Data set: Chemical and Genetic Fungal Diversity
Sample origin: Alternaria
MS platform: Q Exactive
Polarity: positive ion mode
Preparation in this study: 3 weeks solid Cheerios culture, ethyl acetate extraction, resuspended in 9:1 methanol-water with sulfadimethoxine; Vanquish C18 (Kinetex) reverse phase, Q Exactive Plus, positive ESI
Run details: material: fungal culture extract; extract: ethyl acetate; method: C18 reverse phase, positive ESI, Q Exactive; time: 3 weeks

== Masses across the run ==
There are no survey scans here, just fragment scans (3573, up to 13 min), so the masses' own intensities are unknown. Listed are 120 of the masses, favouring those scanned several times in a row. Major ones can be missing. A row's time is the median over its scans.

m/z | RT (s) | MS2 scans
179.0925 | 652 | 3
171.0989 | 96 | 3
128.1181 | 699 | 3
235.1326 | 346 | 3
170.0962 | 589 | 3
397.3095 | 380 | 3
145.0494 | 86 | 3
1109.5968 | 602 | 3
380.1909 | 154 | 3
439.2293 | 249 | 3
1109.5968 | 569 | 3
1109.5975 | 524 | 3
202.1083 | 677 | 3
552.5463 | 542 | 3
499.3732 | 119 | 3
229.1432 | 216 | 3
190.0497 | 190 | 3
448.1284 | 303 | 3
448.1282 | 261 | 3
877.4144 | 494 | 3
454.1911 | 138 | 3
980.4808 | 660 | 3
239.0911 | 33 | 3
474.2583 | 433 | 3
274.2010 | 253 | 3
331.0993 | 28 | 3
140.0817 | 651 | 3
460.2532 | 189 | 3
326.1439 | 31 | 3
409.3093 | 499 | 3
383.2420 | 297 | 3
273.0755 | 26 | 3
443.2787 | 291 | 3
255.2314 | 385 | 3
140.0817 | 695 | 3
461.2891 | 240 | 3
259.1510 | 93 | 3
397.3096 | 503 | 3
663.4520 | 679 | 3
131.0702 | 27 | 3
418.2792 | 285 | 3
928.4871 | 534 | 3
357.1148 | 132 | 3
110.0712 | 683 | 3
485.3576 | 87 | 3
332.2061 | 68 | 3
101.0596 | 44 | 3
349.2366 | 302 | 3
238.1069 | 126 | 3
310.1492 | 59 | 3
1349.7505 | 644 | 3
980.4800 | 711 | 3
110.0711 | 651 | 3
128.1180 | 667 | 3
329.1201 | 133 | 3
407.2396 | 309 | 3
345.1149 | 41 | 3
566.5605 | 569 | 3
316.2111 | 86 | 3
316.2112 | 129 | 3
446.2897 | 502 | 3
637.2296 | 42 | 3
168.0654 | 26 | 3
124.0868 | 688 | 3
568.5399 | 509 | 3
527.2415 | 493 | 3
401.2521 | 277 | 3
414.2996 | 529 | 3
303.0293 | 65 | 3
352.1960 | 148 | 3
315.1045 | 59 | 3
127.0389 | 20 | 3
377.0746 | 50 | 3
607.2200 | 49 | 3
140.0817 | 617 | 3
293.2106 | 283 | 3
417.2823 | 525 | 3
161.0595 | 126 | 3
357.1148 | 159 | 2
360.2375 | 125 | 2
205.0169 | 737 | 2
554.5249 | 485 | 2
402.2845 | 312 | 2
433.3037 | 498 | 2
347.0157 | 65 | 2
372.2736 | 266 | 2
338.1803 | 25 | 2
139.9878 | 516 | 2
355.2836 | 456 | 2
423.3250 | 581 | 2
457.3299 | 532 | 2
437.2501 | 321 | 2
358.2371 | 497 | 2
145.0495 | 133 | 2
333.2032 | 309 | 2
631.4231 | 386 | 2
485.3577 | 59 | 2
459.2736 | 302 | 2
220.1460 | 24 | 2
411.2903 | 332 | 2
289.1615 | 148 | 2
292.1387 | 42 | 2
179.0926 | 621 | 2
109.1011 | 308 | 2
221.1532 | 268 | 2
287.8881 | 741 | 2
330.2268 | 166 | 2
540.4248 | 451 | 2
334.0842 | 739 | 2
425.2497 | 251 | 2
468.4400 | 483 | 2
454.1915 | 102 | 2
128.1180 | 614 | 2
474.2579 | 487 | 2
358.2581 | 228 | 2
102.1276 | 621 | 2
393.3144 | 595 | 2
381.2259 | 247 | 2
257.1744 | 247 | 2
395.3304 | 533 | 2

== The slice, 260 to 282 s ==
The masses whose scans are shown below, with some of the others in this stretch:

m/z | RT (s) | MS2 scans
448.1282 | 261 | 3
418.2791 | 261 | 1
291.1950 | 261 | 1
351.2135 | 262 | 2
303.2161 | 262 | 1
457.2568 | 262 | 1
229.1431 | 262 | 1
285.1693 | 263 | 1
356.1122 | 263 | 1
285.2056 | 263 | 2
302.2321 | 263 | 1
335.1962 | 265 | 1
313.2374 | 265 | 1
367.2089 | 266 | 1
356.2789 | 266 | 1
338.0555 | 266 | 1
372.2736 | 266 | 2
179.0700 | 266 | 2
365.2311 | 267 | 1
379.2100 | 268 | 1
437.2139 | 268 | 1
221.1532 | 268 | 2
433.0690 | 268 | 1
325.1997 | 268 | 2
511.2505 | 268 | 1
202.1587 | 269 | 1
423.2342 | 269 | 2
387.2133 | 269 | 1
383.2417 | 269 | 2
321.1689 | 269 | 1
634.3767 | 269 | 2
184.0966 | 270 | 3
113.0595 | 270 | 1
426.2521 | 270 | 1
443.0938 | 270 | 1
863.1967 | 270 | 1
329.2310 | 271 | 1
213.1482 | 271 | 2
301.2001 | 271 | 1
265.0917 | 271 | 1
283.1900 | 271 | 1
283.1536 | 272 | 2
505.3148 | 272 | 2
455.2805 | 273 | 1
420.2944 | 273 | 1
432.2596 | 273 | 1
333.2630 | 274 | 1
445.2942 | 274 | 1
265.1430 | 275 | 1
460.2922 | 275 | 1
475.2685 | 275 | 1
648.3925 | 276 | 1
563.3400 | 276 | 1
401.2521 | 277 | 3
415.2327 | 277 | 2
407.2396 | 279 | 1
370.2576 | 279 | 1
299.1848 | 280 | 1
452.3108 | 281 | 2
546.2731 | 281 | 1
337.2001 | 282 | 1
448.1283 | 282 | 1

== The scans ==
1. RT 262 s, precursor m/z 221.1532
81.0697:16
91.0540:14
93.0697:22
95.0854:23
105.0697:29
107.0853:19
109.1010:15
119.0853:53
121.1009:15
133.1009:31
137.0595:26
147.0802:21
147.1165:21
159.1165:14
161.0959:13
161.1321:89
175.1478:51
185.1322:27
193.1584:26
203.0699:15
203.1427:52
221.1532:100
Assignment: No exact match. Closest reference: 2-(7-hydroxy-6-methyloctyl)-2H-furan-5-one, CC(O)C(C)CCCCCC1C=CC(=O)O1 ([M+H-H2O]+ 209.1536), shifted by +12.0000 (+C). Ion formula C14H21O2+. Treat the relationship as a lead only.
Annotated peaks: 221.1532 C14H21O2+ (precursor); 203.1427 C14H19O+; 185.1322 C14H17+; 175.1478 C13H19+; 161.1321 C12H17+; 161.0959 C11H13O+; 159.1165 C12H15+; 147.1165 C11H15+; 147.0802 C10H11O+; 137.0595 C8H9O2+; 133.1009 C10H13+; 119.0853 C9H11+; 109.1010 C8H13+; 107.0853 C8H11+; 105.0697 C8H9+; 95.0854 C7H11+; 93.0697 C7H9+; 91.0540 C7H7+; 81.0697 C6H9+

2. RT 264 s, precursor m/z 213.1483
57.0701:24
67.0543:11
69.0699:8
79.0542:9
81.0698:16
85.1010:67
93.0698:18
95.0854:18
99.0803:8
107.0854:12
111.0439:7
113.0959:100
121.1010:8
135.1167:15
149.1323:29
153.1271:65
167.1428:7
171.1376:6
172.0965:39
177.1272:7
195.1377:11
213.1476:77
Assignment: Ion formula C12H21O3+; adduct and structure open. (p = 0.99).
Annotated peaks: 213.1476 C12H21O3+ (precursor); 195.1377 C12H19O2+; 177.1272 C12H17O+; 171.1376 C10H19O2+; 167.1428 C11H19O+; 153.1271 C10H17O+; 149.1323 C11H17+; 135.1167 C10H15+; 113.0959 C7H13O+; 111.0439 C6H7O2+; 107.0854 C8H11+; 99.0803 C6H11O+; 95.0854 C7H11+; 93.0698 C7H9+; 85.1010 C6H13+; 81.0698 C6H9+; 79.0542 C6H7+; 69.0699 C5H9+; 67.0543 C5H7+; 57.0701 C4H9+

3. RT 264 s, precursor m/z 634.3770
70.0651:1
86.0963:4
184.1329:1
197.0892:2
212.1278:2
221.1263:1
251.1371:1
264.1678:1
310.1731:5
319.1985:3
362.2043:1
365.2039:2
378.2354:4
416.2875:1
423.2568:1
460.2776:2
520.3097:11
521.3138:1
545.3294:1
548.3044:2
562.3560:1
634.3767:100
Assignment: Likely formula C30H53N5O8 ([M+Na]+, ion C30H53N5NaO8+). (p = 0.98).
Annotated peaks: 634.3767 C30H53N5NaO8+ (precursor); 562.3560 C27H49N5NaO6+; 548.3044 C25H43N5NaO7+; 545.3294 C27H46N4NaO6+; 520.3097 C24H43N5NaO6+; 460.2776 C23H39N3NaO5+; 423.2568 C19H36N4NaO5+; 365.2039 C17H30N2NaO5+; 362.2043 C17H29N3NaO4+; 319.1985 C16H28N2NaO3+; 310.1731 C13H25N3NaO4+; 264.1678 C12H23N3NaO2+; 221.1263 C10H18N2NaO2+; 212.1278 C11H18NO3+; 197.0892 C7H14N2NaO3+; 184.1329 C10H18NO2+; 86.0963 C5H12N+; 70.0651 C4H8N+

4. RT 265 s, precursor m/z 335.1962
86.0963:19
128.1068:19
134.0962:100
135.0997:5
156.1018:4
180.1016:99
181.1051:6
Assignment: Likely formula C18H26N2O4 ([M+H]+, ion C18H27N2O4+). (p = 1.00).
Chance of each structure for C18H26N2O4 [M+H]+: 24% Simplicilliumtide H, CCC(C)C(NC(C)=O)C(=O)N(C)C(Cc1ccccc1)C(=O)O; 6% CC(=O)NC(CC(C)C)C(=O)N(C)C(Cc1ccccc1)C(=O)O (in silico); 70% other
Annotated peaks: 180.1016 C10H14NO2+; 134.0962 C9H12N+; 128.1068 C7H14NO+; 86.0963 C5H12N+

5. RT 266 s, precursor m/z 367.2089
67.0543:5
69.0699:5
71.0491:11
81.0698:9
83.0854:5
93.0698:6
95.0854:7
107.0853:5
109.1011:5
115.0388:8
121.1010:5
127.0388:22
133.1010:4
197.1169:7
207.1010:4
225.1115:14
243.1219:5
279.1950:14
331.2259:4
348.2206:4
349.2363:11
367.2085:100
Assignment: Ion formula C18H32NaO6+; adduct and structure open. Another ion of the same compound would help confirm this. (p = 0.93).
Annotated peaks: 367.2085 C18H32NaO6+ (precursor); 279.1950 C17H27O3+; 243.1219 C12H19O5+; 225.1115 C12H17O4+; 197.1169 C11H17O3+; 133.1010 C10H13+; 127.0388 C6H7O3+; 115.0388 C5H7O3+; 109.1011 C8H13+; 107.0853 C8H11+; 95.0854 C7H11+; 93.0698 C7H9+; 83.0854 C6H11+; 81.0698 C6H9+; 71.0491 C4H7O+; 69.0699 C5H9+; 67.0543 C5H7+

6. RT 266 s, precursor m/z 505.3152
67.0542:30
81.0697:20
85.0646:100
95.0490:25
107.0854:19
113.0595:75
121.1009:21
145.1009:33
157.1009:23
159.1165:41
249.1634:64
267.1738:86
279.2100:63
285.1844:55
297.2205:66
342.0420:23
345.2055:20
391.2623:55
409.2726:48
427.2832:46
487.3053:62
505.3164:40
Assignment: Ion formula C29H45O7+; adduct and structure open. (p = 1.00).
Annotated peaks: 505.3164 C29H45O7+ (precursor); 487.3053 C29H43O6+; 427.2832 C27H39O4+; 409.2726 C27H37O3+; 391.2623 C27H35O2+; 345.2055 C21H29O4+; 297.2205 C21H29O+; 285.1844 C19H25O2+; 279.2100 C21H27+; 267.1738 C19H23O+; 249.1634 C19H21+; 159.1165 C12H15+; 157.1009 C12H13+; 145.1009 C11H13+; 113.0595 C6H9O2+; 107.0854 C8H11+; 95.0490 C6H7O+; 85.0646 C5H9O+; 81.0697 C6H9+; 67.0542 C5H7+

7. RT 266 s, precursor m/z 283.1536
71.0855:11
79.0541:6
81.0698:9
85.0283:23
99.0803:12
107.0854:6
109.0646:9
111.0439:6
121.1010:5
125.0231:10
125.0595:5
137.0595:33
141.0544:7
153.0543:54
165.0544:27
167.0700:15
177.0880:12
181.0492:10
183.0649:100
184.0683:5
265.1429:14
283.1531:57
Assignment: Ion formula C15H23O5+; adduct and structure open. (p = 1.00).
Annotated peaks: 283.1531 C15H23O5+ (precursor); 265.1429 C15H21O4+; 183.0649 C9H11O4+; 181.0492 C9H9O4+; 167.0700 C9H11O3+; 165.0544 C9H9O3+; 153.0543 C8H9O3+; 141.0544 C7H9O3+; 137.0595 C8H9O2+; 125.0595 C7H9O2+; 125.0231 C6H5O3+; 111.0439 C6H7O2+; 109.0646 C7H9O+; 107.0854 C8H11+; 99.0803 C6H11O+; 85.0283 C4H5O2+; 81.0698 C6H9+; 79.0541 C6H7+; 71.0855 C5H11+

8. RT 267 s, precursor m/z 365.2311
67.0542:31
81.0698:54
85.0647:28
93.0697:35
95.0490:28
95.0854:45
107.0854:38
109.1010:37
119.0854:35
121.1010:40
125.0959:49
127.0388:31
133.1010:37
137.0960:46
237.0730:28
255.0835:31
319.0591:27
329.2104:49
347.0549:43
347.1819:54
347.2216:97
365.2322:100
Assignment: Ion formula C21H33O5+; adduct and structure open. (p = 0.97).
Annotated peaks: 365.2322 C21H33O5+ (precursor); 347.2216 C21H31O4+; 329.2104 C21H29O3+; 137.0960 C9H13O+; 133.1010 C10H13+; 127.0388 C6H7O3+; 125.0959 C8H13O+; 119.0854 C9H11+; 109.1010 C8H13+; 107.0854 C8H11+; 95.0854 C7H11+; 95.0490 C6H7O+; 93.0697 C7H9+; 85.0647 C5H9O+; 81.0698 C6H9+; 67.0542 C5H7+

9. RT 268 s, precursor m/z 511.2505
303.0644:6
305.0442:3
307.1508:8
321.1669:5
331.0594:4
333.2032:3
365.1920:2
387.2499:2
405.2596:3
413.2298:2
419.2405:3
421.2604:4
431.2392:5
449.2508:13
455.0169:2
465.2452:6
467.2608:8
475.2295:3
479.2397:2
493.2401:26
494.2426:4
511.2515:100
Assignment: Ion formula probably C24H40NaO10+. (p = 0.80).
Annotated peaks: 511.2515 C24H40NaO10+ (precursor); 493.2401 C24H38NaO9+; 467.2608 C23H40NaO8+; 465.2452 C23H38NaO8+; 449.2508 C23H38NaO7+; 431.2392 C23H36NaO6+; 419.2405 C22H36NaO6+; 405.2596 C22H38NaO5+; 387.2499 C22H36NaO4+; 365.1920 C18H30NaO6+; 333.2032 C18H30NaO4+; 321.1669 C16H26NaO5+; 307.1508 C15H24NaO5+

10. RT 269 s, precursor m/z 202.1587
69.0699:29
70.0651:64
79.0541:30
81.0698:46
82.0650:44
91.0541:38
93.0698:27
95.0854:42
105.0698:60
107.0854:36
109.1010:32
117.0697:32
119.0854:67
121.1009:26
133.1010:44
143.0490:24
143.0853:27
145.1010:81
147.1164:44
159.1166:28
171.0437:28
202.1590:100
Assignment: Ion formula C14H20N+; adduct and structure open. (p = 0.99).
Annotated peaks: 202.1590 C14H20N+ (precursor); 159.1166 C12H15+; 147.1164 C11H15+; 145.1010 C11H13+; 143.0853 C11H11+; 133.1010 C10H13+; 119.0854 C9H11+; 117.0697 C9H9+; 109.1010 C8H13+; 107.0854 C8H11+; 105.0698 C8H9+; 95.0854 C7H11+; 93.0698 C7H9+; 91.0541 C7H7+; 82.0650 C5H8N+; 81.0698 C6H9+; 79.0541 C6H7+; 70.0651 C4H8N+; 69.0699 C5H9+

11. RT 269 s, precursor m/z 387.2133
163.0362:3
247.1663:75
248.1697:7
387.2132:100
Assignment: Likely formula C21H32O5 ([M+Na]+, ion C21H32NaO5+). (p = 0.98).
Chance of each structure for C21H32O5 [M+Na]+: 22% Talarolutin B, CC1CC(=O)C2=C(O1)OC1(C)CCC3C(C)(C)C(O)CC(O)C3(C)C1C2; 11% Tricycloalternarene 6a, CC(CCC(O)C(C)(C)O)C1=CCC2(C)OC3=C(CC12)C(=O)CCC3O; 11% Tricycloalternarene E, CC(CO)CCCC(C)C1=CCC2(C)OC3=C(CC12O)C(=O)C(O)CC3; 8% Tricycloalternarene 6b, CC(CCC(O)C(C)(C)O)C1=CCC2(C)OC3=C(CC12)C(=O)C(O)CC3; 48% other
Annotated peaks: 387.2132 C21H32NaO5+ (precursor); 247.1663 C14H24NaO2+

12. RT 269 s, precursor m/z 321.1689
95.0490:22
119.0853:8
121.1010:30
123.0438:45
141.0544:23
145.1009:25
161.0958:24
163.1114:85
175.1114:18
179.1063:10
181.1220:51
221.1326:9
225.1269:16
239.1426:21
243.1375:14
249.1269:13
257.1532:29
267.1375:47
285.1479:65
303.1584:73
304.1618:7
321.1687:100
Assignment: Ion formula C18H25O5+; adduct and structure open. (p = 1.00).
Annotated peaks: 321.1687 C18H25O5+ (precursor); 303.1584 C18H23O4+; 285.1479 C18H21O3+; 267.1375 C18H19O2+; 257.1532 C17H21O2+; 249.1269 C18H17O+; 243.1375 C16H19O2+; 239.1426 C17H19O+; 225.1269 C16H17O+; 221.1326 C17H17+; 181.1220 C11H17O2+; 179.1063 C11H15O2+; 175.1114 C12H15O+; 163.1114 C11H15O+; 161.0958 C11H13O+; 145.1009 C11H13+; 141.0544 C7H9O3+; 123.0438 C7H7O2+; 119.0853 C9H11+; 95.0490 C6H7O+

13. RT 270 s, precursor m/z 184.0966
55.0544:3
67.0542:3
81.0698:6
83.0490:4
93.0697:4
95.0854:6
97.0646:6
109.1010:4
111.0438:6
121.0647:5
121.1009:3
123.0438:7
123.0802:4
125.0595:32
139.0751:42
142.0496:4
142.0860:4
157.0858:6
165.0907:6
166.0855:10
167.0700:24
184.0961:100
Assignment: Ion formula C9H14NO3+; adduct and structure open. (p = 1.00).
Annotated peaks: 184.0961 C9H14NO3+ (precursor); 167.0700 C9H11O3+; 166.0855 C9H12NO2+; 157.0858 C8H13O3+; 142.0860 C7H12NO2+; 142.0496 C6H8NO3+; 139.0751 C8H11O2+; 125.0595 C7H9O2+; 123.0802 C8H11O+; 123.0438 C7H7O2+; 121.0647 C8H9O+; 111.0438 C6H7O2+; 109.1010 C8H13+; 97.0646 C6H9O+; 95.0854 C7H11+; 93.0697 C7H9+; 83.0490 C5H7O+; 81.0698 C6H9+; 67.0542 C5H7+; 55.0544 C4H7+

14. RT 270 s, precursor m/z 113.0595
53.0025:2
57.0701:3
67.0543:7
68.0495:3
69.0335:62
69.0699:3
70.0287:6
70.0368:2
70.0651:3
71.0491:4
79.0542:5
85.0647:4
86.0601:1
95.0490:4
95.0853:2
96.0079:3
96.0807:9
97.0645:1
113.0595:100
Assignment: Ion formula C6H9O2+; adduct and structure open. (p = 1.00).
Chance of each structure for C6H10O3 [M+H-H2O]+: 39% (Hydroxyethyl)methacrylate, C=C(C)C(=O)OCCO; 61% other
Annotated peaks: 113.0595 C6H9O2+ (precursor); 95.0490 C6H7O+; 85.0647 C5H9O+; 71.0491 C4H7O+; 69.0699 C5H9+; 69.0335 C4H5O+; 67.0543 C5H7+; 57.0701 C4H9+

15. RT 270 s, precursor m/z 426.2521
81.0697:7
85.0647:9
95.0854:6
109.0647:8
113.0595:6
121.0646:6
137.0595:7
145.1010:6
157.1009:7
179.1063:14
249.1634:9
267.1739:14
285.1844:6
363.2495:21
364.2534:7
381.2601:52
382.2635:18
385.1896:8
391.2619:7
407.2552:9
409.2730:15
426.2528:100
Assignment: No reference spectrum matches. Formula: undetermined. By mass alone: 157.1009 C12H13+, 145.1010 C11H13+, 137.0595 C8H9O2+, 121.0646 C8H9O+, 113.0595 C6H9O2+, 109.0647 C7H9O+, 95.0854 C7H11+, 85.0647 C5H9O+, 81.0697 C6H9+.

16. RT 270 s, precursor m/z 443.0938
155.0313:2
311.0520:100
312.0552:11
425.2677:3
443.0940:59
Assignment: Ion formula C20H20NaO10+; adduct and structure open. (p = 0.94).
Annotated peaks: 443.0940 C20H20NaO10+ (precursor); 311.0520 C15H12NaO6+

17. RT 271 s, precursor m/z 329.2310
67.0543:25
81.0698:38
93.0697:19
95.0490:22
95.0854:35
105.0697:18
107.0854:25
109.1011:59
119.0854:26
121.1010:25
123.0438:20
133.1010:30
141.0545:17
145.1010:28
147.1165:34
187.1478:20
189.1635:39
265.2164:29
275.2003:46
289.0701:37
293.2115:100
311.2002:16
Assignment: Ion formula C18H33O5+; adduct and structure open. (p = 1.00).
Annotated peaks: 293.2115 C18H29O3+; 275.2003 C18H27O2+; 265.2164 C17H29O2+; 147.1165 C11H15+; 145.1010 C11H13+; 141.0545 C7H9O3+; 133.1010 C10H13+; 123.0438 C7H7O2+; 119.0854 C9H11+; 109.1011 C8H13+; 107.0854 C8H11+; 105.0697 C8H9+; 95.0854 C7H11+; 95.0490 C6H7O+; 93.0697 C7H9+; 81.0698 C6H9+; 67.0543 C5H7+

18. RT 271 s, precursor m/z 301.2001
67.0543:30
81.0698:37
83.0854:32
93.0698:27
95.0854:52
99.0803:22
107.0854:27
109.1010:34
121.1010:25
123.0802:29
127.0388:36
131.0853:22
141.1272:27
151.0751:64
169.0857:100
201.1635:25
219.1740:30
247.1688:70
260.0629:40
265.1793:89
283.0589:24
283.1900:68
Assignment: Ion formula C16H29O5+; adduct and structure open. (p = 0.98).
Annotated peaks: 283.1900 C16H27O4+; 265.1793 C16H25O3+; 247.1688 C16H23O2+; 219.1740 C15H23O+; 201.1635 C15H21+; 169.0857 C9H13O3+; 151.0751 C9H11O2+; 141.1272 C9H17O+; 131.0853 C10H11+; 127.0388 C6H7O3+; 123.0802 C8H11O+; 109.1010 C8H13+; 107.0854 C8H11+; 99.0803 C6H11O+; 95.0854 C7H11+; 93.0698 C7H9+; 83.0854 C6H11+; 81.0698 C6H9+; 67.0543 C5H7+

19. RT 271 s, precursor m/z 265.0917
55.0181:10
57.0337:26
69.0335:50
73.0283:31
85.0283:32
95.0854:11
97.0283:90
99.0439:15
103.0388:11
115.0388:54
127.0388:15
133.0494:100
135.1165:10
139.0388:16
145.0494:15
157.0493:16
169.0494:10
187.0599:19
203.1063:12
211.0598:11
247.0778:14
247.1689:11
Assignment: Ion formula C10H17O8+; adduct and structure open. (p = 1.00).
Annotated peaks: 211.0598 C10H11O5+; 187.0599 C8H11O5+; 169.0494 C8H9O4+; 157.0493 C7H9O4+; 145.0494 C6H9O4+; 139.0388 C7H7O3+; 133.0494 C5H9O4+; 127.0388 C6H7O3+; 115.0388 C5H7O3+; 103.0388 C4H7O3+; 99.0439 C5H7O2+; 97.0283 C5H5O2+; 95.0854 C7H11+; 85.0283 C4H5O2+; 73.0283 C3H5O2+; 69.0335 C4H5O+; 57.0337 C3H5O+; 55.0181 C3H3O+

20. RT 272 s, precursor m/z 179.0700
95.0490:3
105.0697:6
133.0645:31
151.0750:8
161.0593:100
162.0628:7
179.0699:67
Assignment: [M+H]+ of C10H10O3; best candidate, uncertain: 4-Methoxycinnamic acid, COc1ccc(C=CC(=O)O)cc1. (p = 0.68).
Chance of each structure for C10H10O3 [M+H]+: 68% 4-Methoxycinnamic acid, COc1ccc(C=CC(=O)O)cc1; 32% other
Annotated peaks: 179.0699 C10H11O3+ (precursor); 161.0593 C10H9O2+; 151.0750 C9H11O2+; 133.0645 C9H9O+; 105.0697 C8H9+

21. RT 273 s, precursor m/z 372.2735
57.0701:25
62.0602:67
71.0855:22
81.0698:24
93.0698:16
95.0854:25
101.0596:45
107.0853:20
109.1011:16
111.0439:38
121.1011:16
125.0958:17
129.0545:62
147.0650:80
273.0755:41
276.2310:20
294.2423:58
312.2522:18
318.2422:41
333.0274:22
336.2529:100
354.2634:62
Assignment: Likely formula C20H37NO5 ([M+H]+, ion C20H38NO5+). (p = 0.82).
Annotated peaks: 354.2634 C20H36NO4+; 336.2529 C20H34NO3+; 318.2422 C20H32NO2+; 312.2522 C18H34NO3+; 294.2423 C18H32NO2+; 276.2310 C18H30NO+; 147.0650 C6H11O4+; 129.0545 C6H9O3+; 125.0958 C8H13O+; 111.0439 C6H7O2+; 109.1011 C8H13+; 107.0853 C8H11+; 101.0596 C5H9O2+; 95.0854 C7H11+; 93.0698 C7H9+; 81.0698 C6H9+; 71.0855 C5H11+; 62.0602 C2H8NO+; 57.0701 C4H9+

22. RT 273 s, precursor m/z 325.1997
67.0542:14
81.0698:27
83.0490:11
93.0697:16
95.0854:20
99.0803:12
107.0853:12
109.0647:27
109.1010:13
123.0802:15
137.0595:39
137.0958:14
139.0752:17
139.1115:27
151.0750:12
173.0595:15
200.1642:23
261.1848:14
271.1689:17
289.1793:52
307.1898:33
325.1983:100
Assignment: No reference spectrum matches. Formula: undetermined. Losses from the precursor: H2O to 307.1898, 2 H2O to 289.1793, 3 H2O to 271.1689, CH2O2 + H2O to 261.1848. By mass alone: 139.1115 C9H15O+, 139.0752 C8H11O2+, 137.0958 C9H13O+, 137.0595 C8H9O2+, 123.0802 C8H11O+, 109.1010 C8H13+, 109.0647 C7H9O+, 107.0853 C8H11+, 99.0803 C6H11O+, 95.0854 C7H11+, 93.0697 C7H9+, 83.0490 C5H7O+, 81.0698 C6H9+, 67.0542 C5H7+.

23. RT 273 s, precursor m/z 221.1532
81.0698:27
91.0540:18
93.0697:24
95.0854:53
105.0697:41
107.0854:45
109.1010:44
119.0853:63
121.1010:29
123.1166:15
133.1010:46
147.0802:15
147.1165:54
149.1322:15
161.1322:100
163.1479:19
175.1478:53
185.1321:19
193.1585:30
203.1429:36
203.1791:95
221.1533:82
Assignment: Ion formula C14H21O2+; adduct and structure open. (p = 1.00).
Chance of each structure: 6% 1-oxacyclopentadeca-7,10,13-trien-2-one, O=C1CCCCC=CCC=CCC=CCO1 as [M+H]+; 6% 1a,1b-dihomo-jasmonic acid, CCC=CCC1C(=O)CCC1CCCC(=O)O as [M+H-H2O]+; 3% C=C1CCC=C(C)CCC2CC(=O)OCC12 as [M+H]+; 85% other
Annotated peaks: 221.1533 C14H21O2+ (precursor); 203.1429 C14H19O+; 193.1585 C13H21O+; 185.1321 C14H17+; 175.1478 C13H19+; 163.1479 C12H19+; 161.1322 C12H17+; 149.1322 C11H17+; 147.1165 C11H15+; 147.0802 C10H11O+; 133.1010 C10H13+; 123.1166 C9H15+; 119.0853 C9H11+; 109.1010 C8H13+; 107.0854 C8H11+; 105.0697 C8H9+; 95.0854 C7H11+; 93.0697 C7H9+; 91.0540 C7H7+; 81.0698 C6H9+

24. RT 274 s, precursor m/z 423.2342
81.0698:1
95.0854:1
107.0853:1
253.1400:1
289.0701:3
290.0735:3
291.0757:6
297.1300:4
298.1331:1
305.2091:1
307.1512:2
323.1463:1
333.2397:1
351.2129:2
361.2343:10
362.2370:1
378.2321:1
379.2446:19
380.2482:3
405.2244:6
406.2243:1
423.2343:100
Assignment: Likely formula C21H36O7 ([M+Na]+, ion C21H36NaO7+). (p = 0.91).
Annotated peaks: 423.2343 C21H36NaO7+ (precursor); 405.2244 C21H34NaO6+; 379.2446 C20H36NaO5+; 361.2343 C20H34NaO4+; 351.2129 C18H32NaO5+; 333.2397 C19H34NaO3+; 307.1512 C15H24NaO5+; 297.1300 C13H22NaO6+; 253.1400 C12H22NaO4+; 95.0854 C7H11+; 81.0698 C6H9+

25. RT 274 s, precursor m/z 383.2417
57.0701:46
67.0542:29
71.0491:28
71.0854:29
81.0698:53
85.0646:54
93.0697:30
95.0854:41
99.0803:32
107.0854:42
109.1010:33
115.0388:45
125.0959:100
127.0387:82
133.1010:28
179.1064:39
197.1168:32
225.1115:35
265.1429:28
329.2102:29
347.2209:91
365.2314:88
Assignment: Ion formula C21H35O6+; adduct and structure open. (p = 0.94).
Annotated peaks: 365.2314 C21H33O5+; 347.2209 C21H31O4+; 329.2102 C21H29O3+; 265.1429 C15H21O4+; 225.1115 C12H17O4+; 197.1168 C11H17O3+; 179.1064 C11H15O2+; 133.1010 C10H13+; 127.0387 C6H7O3+; 125.0959 C8H13O+; 115.0388 C5H7O3+; 109.1010 C8H13+; 107.0854 C8H11+; 99.0803 C6H11O+; 95.0854 C7H11+; 93.0697 C7H9+; 85.0646 C5H9O+; 81.0698 C6H9+; 71.0854 C5H11+; 71.0491 C4H7O+; 67.0542 C5H7+; 57.0701 C4H9+

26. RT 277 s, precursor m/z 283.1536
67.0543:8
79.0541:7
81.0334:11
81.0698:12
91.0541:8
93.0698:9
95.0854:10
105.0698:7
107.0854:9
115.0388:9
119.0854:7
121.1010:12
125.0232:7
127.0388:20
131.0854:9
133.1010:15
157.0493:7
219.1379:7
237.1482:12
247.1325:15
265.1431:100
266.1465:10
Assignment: Likely formula C15H22O5 ([M+H]+, ion C15H23O5+). (p = 0.99).
Chance of each structure for C15H22O5 [M+H]+: 16% artemisinin, CC1CCC2C(C)C(=O)OC3OC4(C)CCC1C32OO4; 84% other
Annotated peaks: 265.1431 C15H21O4+; 247.1325 C15H19O3+; 237.1482 C14H21O3+; 219.1379 C14H19O2+; 157.0493 C7H9O4+; 133.1010 C10H13+; 131.0854 C10H11+; 127.0388 C6H7O3+; 125.0232 C6H5O3+; 119.0854 C9H11+; 115.0388 C5H7O3+; 107.0854 C8H11+; 105.0698 C8H9+; 95.0854 C7H11+; 93.0698 C7H9+; 91.0541 C7H7+; 81.0698 C6H9+; 81.0334 C5H5O+; 79.0541 C6H7+; 67.0543 C5H7+

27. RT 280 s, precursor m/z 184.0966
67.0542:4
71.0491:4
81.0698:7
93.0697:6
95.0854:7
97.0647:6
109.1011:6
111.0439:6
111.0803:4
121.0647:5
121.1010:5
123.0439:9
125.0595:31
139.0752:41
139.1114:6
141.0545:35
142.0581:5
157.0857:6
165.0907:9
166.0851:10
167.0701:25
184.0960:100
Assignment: Likely formula C9H13NO3 ([M+H]+, ion C9H14NO3+). (p = 0.91).
Chance of each structure for C9H13NO3 [M+H]+: 19% 3-Aipta, CC(=O)C1=C(O)C(C(C)C)NC1=O; 81% other
Annotated peaks: 184.0960 C9H14NO3+ (precursor); 167.0701 C9H11O3+; 166.0851 C9H12NO2+; 157.0857 C8H13O3+; 141.0545 C7H9O3+; 139.0752 C8H11O2+; 125.0595 C7H9O2+; 123.0439 C7H7O2+; 121.0647 C8H9O+; 111.0803 C7H11O+; 111.0439 C6H7O2+; 109.1011 C8H13+; 97.0647 C6H9O+; 95.0854 C7H11+; 93.0697 C7H9+; 81.0698 C6H9+; 71.0491 C4H7O+; 67.0542 C5H7+

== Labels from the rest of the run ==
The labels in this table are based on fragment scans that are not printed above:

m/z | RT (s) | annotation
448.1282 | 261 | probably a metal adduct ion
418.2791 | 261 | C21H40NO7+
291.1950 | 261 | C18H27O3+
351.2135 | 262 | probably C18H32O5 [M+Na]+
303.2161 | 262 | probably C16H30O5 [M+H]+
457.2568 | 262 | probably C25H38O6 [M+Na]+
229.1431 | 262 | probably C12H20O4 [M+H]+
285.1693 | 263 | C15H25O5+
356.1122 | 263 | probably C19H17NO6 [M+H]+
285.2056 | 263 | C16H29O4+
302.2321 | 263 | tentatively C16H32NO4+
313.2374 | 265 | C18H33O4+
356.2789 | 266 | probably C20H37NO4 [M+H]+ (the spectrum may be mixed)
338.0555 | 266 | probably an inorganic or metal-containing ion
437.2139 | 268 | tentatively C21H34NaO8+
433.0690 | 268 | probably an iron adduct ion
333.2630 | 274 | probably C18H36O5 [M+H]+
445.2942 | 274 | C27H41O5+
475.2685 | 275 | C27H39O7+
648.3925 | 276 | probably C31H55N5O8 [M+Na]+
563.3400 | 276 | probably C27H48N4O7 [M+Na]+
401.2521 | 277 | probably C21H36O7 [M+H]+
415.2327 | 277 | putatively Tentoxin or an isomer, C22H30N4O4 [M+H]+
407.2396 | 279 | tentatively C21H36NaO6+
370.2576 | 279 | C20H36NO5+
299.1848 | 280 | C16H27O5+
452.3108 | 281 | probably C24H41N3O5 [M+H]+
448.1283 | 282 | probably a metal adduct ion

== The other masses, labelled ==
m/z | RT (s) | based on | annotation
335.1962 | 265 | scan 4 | probably C18H26N2O4 [M+H]+
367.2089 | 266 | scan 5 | probably C18H32NaO6+
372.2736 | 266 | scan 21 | probably C20H37NO5 [M+H]+
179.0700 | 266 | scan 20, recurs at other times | tentatively 4-Methoxycinnamic acid, C10H10O3 [M+H]+ (perhaps background, or a peak's tail)
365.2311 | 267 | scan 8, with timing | probably [M+H]+ of the molecule that gives 387.2133 (C21H32O5)
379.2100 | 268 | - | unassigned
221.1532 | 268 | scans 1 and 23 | C14H21O2+
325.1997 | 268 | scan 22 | unassigned
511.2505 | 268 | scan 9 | tentatively C24H40NaO10+
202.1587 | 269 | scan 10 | C14H20N+
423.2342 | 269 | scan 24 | probably C21H36O7 [M+Na]+
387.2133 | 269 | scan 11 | probably C21H32O5 [M+Na]+
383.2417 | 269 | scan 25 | C21H35O6+
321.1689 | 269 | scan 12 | C18H25O5+
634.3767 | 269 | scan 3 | probably C30H53N5O8 [M+Na]+
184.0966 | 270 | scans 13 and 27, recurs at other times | probably C9H13NO3 [M+H]+ (perhaps background, or a peak's tail)
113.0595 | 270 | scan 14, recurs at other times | C6H9O2+ (perhaps background, or a peak's tail)
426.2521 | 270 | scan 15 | unassigned
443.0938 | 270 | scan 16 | C20H20NaO10+
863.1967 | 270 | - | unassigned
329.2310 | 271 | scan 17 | C18H33O5+
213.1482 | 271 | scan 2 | C12H21O3+, in a PEG-type series, so probably a contaminant
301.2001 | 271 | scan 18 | C16H29O5+, in a PEG-type series, so probably a contaminant
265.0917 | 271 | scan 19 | C10H17O8+
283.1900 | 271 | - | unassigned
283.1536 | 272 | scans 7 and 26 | probably C15H22O5 [M+H]+
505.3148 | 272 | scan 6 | C29H45O7+
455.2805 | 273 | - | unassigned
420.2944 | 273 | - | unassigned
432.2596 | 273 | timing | probably [M+NH4]+ of the molecule that gives 415.2327 (putatively Tentoxin or an isomer)
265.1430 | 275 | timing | probably [M+H-H2O]+ of the molecule that gives 283.1536 (C15H22O5)
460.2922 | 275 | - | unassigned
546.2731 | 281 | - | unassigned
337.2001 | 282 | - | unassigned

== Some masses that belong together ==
- At 269 s, 2 masses probably come from one molecule, C21H32O5: 387.2133 [M+Na]+ and 365.2311 [M+H]+.
- At 272 s, 2 masses probably come from one molecule, C15H22O5: 283.1536 [M+H]+ and 265.1430 [M+H-H2O]+.
- At 277 s, 2 masses probably come from one molecule, putatively Tentoxin or an isomer (C22H30N4O4): 415.2327 [M+H]+ and 432.2596 [M+NH4]+.